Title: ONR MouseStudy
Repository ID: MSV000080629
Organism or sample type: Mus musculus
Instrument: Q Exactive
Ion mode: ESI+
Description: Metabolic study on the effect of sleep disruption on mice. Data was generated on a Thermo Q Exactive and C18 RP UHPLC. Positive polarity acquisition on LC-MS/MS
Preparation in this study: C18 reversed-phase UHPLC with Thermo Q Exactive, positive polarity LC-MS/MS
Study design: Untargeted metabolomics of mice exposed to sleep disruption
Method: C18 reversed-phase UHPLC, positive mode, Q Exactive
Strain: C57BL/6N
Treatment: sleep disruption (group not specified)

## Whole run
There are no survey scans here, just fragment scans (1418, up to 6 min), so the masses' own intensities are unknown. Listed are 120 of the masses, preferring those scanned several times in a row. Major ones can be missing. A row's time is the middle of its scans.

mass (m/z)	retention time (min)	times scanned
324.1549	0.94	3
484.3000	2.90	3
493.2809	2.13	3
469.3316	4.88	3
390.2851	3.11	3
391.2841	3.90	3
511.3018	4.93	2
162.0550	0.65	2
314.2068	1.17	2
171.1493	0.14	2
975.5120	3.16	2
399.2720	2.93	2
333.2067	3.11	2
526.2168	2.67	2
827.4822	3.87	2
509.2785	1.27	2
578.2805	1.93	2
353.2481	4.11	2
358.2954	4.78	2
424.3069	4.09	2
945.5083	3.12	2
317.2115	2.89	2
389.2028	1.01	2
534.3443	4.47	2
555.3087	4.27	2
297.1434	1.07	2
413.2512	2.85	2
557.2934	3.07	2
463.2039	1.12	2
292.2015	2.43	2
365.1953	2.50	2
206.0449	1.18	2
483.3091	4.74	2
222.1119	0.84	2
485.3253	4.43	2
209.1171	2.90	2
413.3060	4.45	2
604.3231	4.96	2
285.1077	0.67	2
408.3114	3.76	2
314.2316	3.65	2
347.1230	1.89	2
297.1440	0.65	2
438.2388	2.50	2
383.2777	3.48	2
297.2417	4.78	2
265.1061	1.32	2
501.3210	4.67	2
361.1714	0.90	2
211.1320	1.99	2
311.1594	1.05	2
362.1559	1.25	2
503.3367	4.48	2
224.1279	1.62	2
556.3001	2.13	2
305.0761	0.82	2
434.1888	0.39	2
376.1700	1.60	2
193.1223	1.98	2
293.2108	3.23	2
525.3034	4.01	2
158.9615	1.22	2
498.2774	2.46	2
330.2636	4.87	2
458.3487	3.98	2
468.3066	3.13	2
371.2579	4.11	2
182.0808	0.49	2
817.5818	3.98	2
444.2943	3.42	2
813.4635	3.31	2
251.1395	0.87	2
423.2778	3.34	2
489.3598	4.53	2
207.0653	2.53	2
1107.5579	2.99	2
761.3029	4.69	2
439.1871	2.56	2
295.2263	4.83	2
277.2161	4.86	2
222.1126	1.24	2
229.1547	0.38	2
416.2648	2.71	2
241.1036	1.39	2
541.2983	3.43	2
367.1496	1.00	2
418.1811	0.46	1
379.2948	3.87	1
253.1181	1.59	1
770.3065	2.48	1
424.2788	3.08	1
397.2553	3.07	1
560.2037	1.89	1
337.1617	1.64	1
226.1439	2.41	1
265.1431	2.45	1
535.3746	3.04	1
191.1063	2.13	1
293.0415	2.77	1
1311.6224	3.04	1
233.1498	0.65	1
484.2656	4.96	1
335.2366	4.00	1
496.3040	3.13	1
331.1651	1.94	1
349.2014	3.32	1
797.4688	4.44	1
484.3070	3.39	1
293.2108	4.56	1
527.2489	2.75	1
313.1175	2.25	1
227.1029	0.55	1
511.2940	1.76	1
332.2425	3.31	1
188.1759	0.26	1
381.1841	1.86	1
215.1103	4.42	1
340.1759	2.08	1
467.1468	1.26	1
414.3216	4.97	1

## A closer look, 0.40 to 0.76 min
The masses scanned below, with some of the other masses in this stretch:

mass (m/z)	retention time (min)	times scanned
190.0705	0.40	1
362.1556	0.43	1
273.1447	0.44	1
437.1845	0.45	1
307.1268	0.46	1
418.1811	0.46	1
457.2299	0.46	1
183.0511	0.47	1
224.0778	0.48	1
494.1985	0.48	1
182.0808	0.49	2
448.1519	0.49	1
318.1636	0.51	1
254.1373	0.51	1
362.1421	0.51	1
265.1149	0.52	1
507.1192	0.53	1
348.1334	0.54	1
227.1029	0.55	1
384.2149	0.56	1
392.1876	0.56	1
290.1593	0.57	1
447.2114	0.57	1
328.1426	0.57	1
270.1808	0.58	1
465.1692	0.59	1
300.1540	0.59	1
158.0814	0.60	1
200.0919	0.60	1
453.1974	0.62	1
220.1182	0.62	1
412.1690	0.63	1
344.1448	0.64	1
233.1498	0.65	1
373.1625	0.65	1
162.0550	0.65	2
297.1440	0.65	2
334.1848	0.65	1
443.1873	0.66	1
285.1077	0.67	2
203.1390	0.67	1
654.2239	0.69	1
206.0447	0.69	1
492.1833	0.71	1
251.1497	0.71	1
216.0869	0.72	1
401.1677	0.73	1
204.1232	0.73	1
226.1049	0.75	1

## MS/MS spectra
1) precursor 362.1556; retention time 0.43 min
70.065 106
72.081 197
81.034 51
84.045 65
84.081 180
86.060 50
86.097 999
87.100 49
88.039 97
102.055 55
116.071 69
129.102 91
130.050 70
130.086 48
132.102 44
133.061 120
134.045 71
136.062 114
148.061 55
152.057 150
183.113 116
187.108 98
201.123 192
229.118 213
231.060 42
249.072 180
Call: C14H24N3O8+; most likely C14H23N3O8 as [M+H]+. No structure assigned. (p = 0.96).
Ranked candidates for C14H23N3O8 [M+H]+:
  Leu-Asp-Asp, CC(C)CC(N)C(=O)NC(CC(=O)O)C(=O)NC(CC(=O)O)C(=O)O (6%)
  Ile-Asp-Asp, CCC(C)C(N)C(=O)NC(CC(=O)O)C(=O)NC(CC(=O)O)C(=O)O (5%)
  not listed (89%)

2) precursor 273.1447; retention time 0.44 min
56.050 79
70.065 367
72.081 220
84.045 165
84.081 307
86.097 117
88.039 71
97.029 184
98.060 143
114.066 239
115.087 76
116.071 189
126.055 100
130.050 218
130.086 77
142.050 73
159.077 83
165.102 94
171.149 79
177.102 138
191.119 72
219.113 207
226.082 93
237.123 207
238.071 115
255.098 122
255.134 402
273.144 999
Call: C12H21N2O5+; most likely C12H20N2O5 as [M+H]+. No structure assigned. (p = 0.75). Class: Carboxylic acids and derivatives.
Ranked candidates for C12H20N2O5 [M+H]+:
  NC(CCCCC(=O)O)C(=O)N1CCCC1C(=O)O (11%)
  not listed (89%)

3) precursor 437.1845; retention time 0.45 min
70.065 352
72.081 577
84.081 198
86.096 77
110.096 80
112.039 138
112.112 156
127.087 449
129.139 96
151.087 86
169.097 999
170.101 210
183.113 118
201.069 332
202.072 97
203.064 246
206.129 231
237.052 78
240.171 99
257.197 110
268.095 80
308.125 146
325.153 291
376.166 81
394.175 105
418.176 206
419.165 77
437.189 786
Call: Formula candidates: C20H29N4O5S+ 0.14. Fragments with one fitting formula: 112.112 C7H14N+, 112.039 C5H6NO2+, 84.081 C5H10N+, 72.081 C4H10N+, 70.065 C4H8N+. Possible markers: 84.081 (lysine or pipecolate immonium), 70.065 (proline immonium).

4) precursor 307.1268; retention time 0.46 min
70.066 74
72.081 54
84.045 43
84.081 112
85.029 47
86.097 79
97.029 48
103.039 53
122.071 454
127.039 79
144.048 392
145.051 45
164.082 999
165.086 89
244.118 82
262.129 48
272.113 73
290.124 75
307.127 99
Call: Fragments with one fitting formula: 103.039 C4H7O3+, 86.097 C5H12N+, 84.081 C5H10N+, 72.081 C4H10N+, 70.066 C4H8N+.

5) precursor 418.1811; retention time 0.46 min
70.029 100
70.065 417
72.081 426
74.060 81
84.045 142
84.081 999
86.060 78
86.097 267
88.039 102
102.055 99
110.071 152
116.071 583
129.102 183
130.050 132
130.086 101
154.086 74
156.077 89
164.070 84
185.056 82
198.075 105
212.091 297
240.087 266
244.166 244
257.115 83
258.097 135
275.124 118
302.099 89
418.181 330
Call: C17H28N3O9+; most likely C17H27N3O9 as [M+H]+. No structure assigned. (p = 0.94) Class: Carboxylic acids and derivatives.

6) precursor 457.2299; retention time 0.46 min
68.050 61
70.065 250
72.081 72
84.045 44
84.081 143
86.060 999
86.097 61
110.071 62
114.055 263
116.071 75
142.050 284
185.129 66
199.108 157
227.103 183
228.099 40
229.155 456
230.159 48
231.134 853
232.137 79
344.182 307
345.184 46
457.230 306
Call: C20H33N4O8+; most likely C20H32N4O8 as [M+H]+. No structure assigned. This scan alone may not settle the call. (p = 0.90)

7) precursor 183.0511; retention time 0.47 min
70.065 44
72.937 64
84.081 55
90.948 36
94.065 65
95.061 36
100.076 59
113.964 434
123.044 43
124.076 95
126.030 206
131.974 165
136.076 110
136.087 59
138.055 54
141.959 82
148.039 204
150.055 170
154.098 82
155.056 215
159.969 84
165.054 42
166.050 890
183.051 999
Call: Tentative composition C6H7N4O3+.

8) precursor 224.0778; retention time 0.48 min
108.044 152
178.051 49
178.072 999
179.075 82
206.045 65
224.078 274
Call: C8H10N5O3+; most likely C8H9N5O3 as [M+H]+. No structure assigned. (p = 0.99).
Ranked candidates for C8H9N5O3 [M+H]+:
  2-[(6-oxo-1,7-dihydropurin-2-yl)amino]propanoic acid, CC(Nc1nc2nc[nH]c2c(=O)[nH]1)C(=O)O (43%)
  N2-Carboxyethyl-guanine, O=C(O)CCNc1nc2nc[nH]c2c(=O)[nH]1 (24%)
  not listed (33%)

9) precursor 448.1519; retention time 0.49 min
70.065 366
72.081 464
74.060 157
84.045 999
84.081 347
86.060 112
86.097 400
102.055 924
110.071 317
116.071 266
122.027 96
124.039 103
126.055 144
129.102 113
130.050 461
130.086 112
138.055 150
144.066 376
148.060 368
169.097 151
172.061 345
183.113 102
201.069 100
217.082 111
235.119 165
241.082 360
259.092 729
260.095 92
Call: Fragments with one fitting formula: 130.050 C5H8NO3+, 102.055 C4H8NO2+, 86.097 C5H12N+, 84.045 C4H6NO+, 72.081 C4H10N+. Possible markers: 86.097 (leucine or isoleucine immonium), 84.045 (glutamate or glutamine fragment).

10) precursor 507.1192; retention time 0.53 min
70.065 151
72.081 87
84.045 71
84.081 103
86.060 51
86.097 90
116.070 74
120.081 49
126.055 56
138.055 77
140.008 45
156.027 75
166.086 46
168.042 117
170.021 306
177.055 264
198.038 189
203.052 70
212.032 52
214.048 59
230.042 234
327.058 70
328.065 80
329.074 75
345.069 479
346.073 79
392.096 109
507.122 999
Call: Neutral losses: C6H12O6 to 327.058. Fragments with one fitting formula: 116.070 C5H10NO2+, 86.097 C5H12N+, 84.081 C5H10N+, 72.081 C4H10N+, 70.065 C4H8N+. Possible markers: 86.097 (leucine or isoleucine immonium), 84.081 (lysine or pipecolate immonium), 70.065 (proline immonium).

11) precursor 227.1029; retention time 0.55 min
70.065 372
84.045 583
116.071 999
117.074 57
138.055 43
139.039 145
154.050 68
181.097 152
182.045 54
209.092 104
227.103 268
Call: [M+H]+, C10H14N2O4, O=C1CCC(C(=O)N2CCCC2C(=O)O)N1, PyroGlu-Pro [level 2]. Belongs to Organic acids and derivatives / Carboxylic acids and derivatives.

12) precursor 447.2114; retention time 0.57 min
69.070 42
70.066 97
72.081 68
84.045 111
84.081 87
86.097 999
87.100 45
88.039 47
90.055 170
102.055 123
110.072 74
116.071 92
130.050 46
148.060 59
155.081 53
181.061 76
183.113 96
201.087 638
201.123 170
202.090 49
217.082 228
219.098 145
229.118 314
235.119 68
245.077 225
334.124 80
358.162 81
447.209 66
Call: C18H31N4O9+; most likely C18H30N4O9 as [M+H]+. No structure assigned. (p = 0.99). Class: Polypeptides.
Ranked candidates for C18H30N4O9 [M+H]+:
  CCC(C)C(N)C(=O)NC(CC(=O)O)C(=O)NC(CCC(=O)O)C(=O)NC(C)C(=O)O (in silico) (15%)
  not listed (85%)

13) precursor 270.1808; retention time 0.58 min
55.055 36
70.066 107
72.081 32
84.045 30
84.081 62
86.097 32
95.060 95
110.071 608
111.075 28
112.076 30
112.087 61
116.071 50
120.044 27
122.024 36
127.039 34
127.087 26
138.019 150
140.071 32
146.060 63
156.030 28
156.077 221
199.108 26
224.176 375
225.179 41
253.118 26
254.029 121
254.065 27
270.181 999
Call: Tentative composition C13H24N3O3+. (p = 0.62)

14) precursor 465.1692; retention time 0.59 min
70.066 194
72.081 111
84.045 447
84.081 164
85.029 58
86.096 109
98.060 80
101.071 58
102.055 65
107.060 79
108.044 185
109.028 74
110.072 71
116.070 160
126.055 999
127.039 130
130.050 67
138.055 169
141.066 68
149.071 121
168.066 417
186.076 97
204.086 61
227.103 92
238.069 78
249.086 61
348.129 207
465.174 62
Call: C17H26N6NaO8+; most likely C17H26N6O8 as [M+Na]+. No structure assigned. Another ion of the same compound would help confirm this. (p = 0.71)

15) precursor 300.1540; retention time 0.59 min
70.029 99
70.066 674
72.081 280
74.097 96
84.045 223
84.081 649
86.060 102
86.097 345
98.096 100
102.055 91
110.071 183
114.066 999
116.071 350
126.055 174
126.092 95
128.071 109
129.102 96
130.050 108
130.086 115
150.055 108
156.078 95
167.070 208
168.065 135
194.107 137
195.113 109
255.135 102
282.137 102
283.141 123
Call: Tentative composition C13H22N3O5+. Another ion of the same compound would help confirm this. (p = 0.80)

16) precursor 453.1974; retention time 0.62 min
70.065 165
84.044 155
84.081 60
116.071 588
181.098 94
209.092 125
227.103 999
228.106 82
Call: Appears at about the same time as scan 11, and the two masses fit one molecule, C10H14N2O4, as [M+H]+ there and [2M+H]+ here. The ion is then C20H29N4O8+.

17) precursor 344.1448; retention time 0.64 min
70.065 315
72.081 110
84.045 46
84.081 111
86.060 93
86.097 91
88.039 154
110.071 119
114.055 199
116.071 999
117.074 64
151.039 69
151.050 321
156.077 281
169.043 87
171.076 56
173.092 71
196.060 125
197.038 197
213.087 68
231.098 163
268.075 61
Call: C14H22N3O7+; most likely C14H21N3O7 as [M+H]+. No structure assigned. (p = 1.00).
Ranked candidates for C14H21N3O7 [M+H]+:
  CC(=O)NC(C)C(=O)NC(CC(=O)O)C(=O)N1CCCC1C(=O)O (in silico) (19%)
  not listed (81%)

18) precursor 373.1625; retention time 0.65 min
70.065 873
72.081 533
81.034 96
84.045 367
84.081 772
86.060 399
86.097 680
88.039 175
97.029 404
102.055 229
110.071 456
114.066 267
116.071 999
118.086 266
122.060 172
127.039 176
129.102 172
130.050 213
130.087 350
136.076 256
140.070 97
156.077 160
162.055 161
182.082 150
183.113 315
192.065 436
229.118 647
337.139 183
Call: Formula candidates: C17H21N6O4+ 0.28. Fragments with one fitting formula: 116.071 C5H10NO2+, 86.097 C5H12N+, 84.081 C5H10N+, 72.081 C4H10N+, 70.065 C4H8N+. Possible markers: 86.097 (leucine or isoleucine immonium), 84.081 (lysine or pipecolate immonium), 70.065 (proline immonium).

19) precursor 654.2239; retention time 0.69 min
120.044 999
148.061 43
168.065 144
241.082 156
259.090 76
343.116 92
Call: Ion formula C27H36N5O14+; adduct and structure open. (p = 0.95) Class: Carboxylic acids and derivatives.

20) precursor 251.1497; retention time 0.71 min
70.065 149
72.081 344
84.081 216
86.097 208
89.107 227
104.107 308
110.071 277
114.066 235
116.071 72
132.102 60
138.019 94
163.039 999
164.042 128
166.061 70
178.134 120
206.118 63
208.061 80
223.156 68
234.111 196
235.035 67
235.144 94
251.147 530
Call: Fragments with one fitting formula: 104.107 C5H14NO+, 89.107 C4H13N2+, 86.097 C5H12N+, 84.081 C5H10N+, 72.081 C4H10N+. Possible markers: 104.107 (choline), 86.097 (leucine or isoleucine immonium), 84.081 (lysine or pipecolate immonium).

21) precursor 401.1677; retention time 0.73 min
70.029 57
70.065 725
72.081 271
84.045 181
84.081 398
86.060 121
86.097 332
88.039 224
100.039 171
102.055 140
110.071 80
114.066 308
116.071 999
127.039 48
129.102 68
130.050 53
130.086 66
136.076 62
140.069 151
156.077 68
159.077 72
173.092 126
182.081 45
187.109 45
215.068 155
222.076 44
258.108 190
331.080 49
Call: C16H25N4O8+; most likely C16H24N4O8 as [M+H]+. No structure assigned. (p = 0.94). Class: Polypeptides.
Ranked candidates for C16H24N4O8 [M+H]+:
  CC(=O)NCC(=O)NC(CC(=O)O)C(=O)NC(C)C(=O)N1CCCC1C(=O)O (in silico) (17%)
  not listed (83%)

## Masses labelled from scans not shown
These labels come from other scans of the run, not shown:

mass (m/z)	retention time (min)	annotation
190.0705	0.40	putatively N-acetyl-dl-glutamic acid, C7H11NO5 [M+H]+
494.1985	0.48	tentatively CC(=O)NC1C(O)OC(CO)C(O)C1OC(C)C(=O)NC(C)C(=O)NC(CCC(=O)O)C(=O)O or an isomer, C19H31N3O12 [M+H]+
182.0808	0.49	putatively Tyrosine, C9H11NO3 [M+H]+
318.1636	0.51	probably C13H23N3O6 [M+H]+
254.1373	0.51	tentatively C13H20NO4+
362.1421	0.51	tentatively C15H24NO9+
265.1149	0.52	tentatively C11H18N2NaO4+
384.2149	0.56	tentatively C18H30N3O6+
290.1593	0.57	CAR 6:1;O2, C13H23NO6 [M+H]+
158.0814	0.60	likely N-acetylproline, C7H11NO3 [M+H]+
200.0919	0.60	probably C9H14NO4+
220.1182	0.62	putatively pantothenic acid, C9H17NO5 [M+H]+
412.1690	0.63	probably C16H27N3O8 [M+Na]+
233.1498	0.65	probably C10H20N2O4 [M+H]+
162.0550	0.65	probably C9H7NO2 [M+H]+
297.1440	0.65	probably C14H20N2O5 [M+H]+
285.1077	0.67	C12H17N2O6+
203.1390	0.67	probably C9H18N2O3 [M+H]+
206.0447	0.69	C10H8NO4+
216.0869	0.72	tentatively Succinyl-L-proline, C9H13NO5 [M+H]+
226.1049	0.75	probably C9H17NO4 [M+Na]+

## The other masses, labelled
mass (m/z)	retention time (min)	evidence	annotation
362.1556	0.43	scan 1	probably C14H23N3O8 [M+H]+
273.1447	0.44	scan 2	probably C12H20N2O5 [M+H]+
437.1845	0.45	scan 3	not assigned
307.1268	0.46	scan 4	not assigned
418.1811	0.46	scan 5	probably C17H27N3O9 [M+H]+
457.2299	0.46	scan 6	probably C20H32N4O8 [M+H]+
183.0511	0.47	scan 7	tentatively C6H7N4O3+
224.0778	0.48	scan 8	probably C8H9N5O3 [M+H]+
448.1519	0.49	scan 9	not assigned
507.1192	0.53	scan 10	not assigned
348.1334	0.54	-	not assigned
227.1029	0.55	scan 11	putatively PyroGlu-Pro, C10H14N2O4 [M+H]+
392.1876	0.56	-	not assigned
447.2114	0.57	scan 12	probably C18H30N4O9 [M+H]+
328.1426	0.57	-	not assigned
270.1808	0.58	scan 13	tentatively C13H24N3O3+
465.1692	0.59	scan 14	probably C17H26N6O8 [M+Na]+
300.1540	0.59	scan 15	tentatively C13H22N3O5+
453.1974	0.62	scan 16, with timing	probably [2M+H]+ of the molecule that gives 227.1029 (putatively PyroGlu-Pro)
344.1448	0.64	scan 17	probably C14H21N3O7 [M+H]+
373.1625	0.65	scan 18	not assigned
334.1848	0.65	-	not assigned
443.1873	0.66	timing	probably [M+H]+ of the molecule that gives 465.1692 (C17H26N6O8)
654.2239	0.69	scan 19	C27H36N5O14+
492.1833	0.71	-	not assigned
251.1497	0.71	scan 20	not assigned
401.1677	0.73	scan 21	probably C16H24N4O8 [M+H]+
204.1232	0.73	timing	probably [M+H]+ of the molecule that gives 226.1049 (C9H17NO4)

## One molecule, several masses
- At 0.55 min, 2 masses probably come from one molecule, putatively PyroGlu-Pro (C10H14N2O4): 227.1029 [M+H]+ and 453.1974 [2M+H]+.
- At 0.59 min, 2 masses probably come from one molecule, C17H26N6O8: 465.1692 [M+Na]+ and 443.1873 [M+H]+.
- At 0.75 min, 2 masses probably come from one molecule, C9H17NO4: 226.1049 [M+Na]+ and 204.1232 [M+H]+.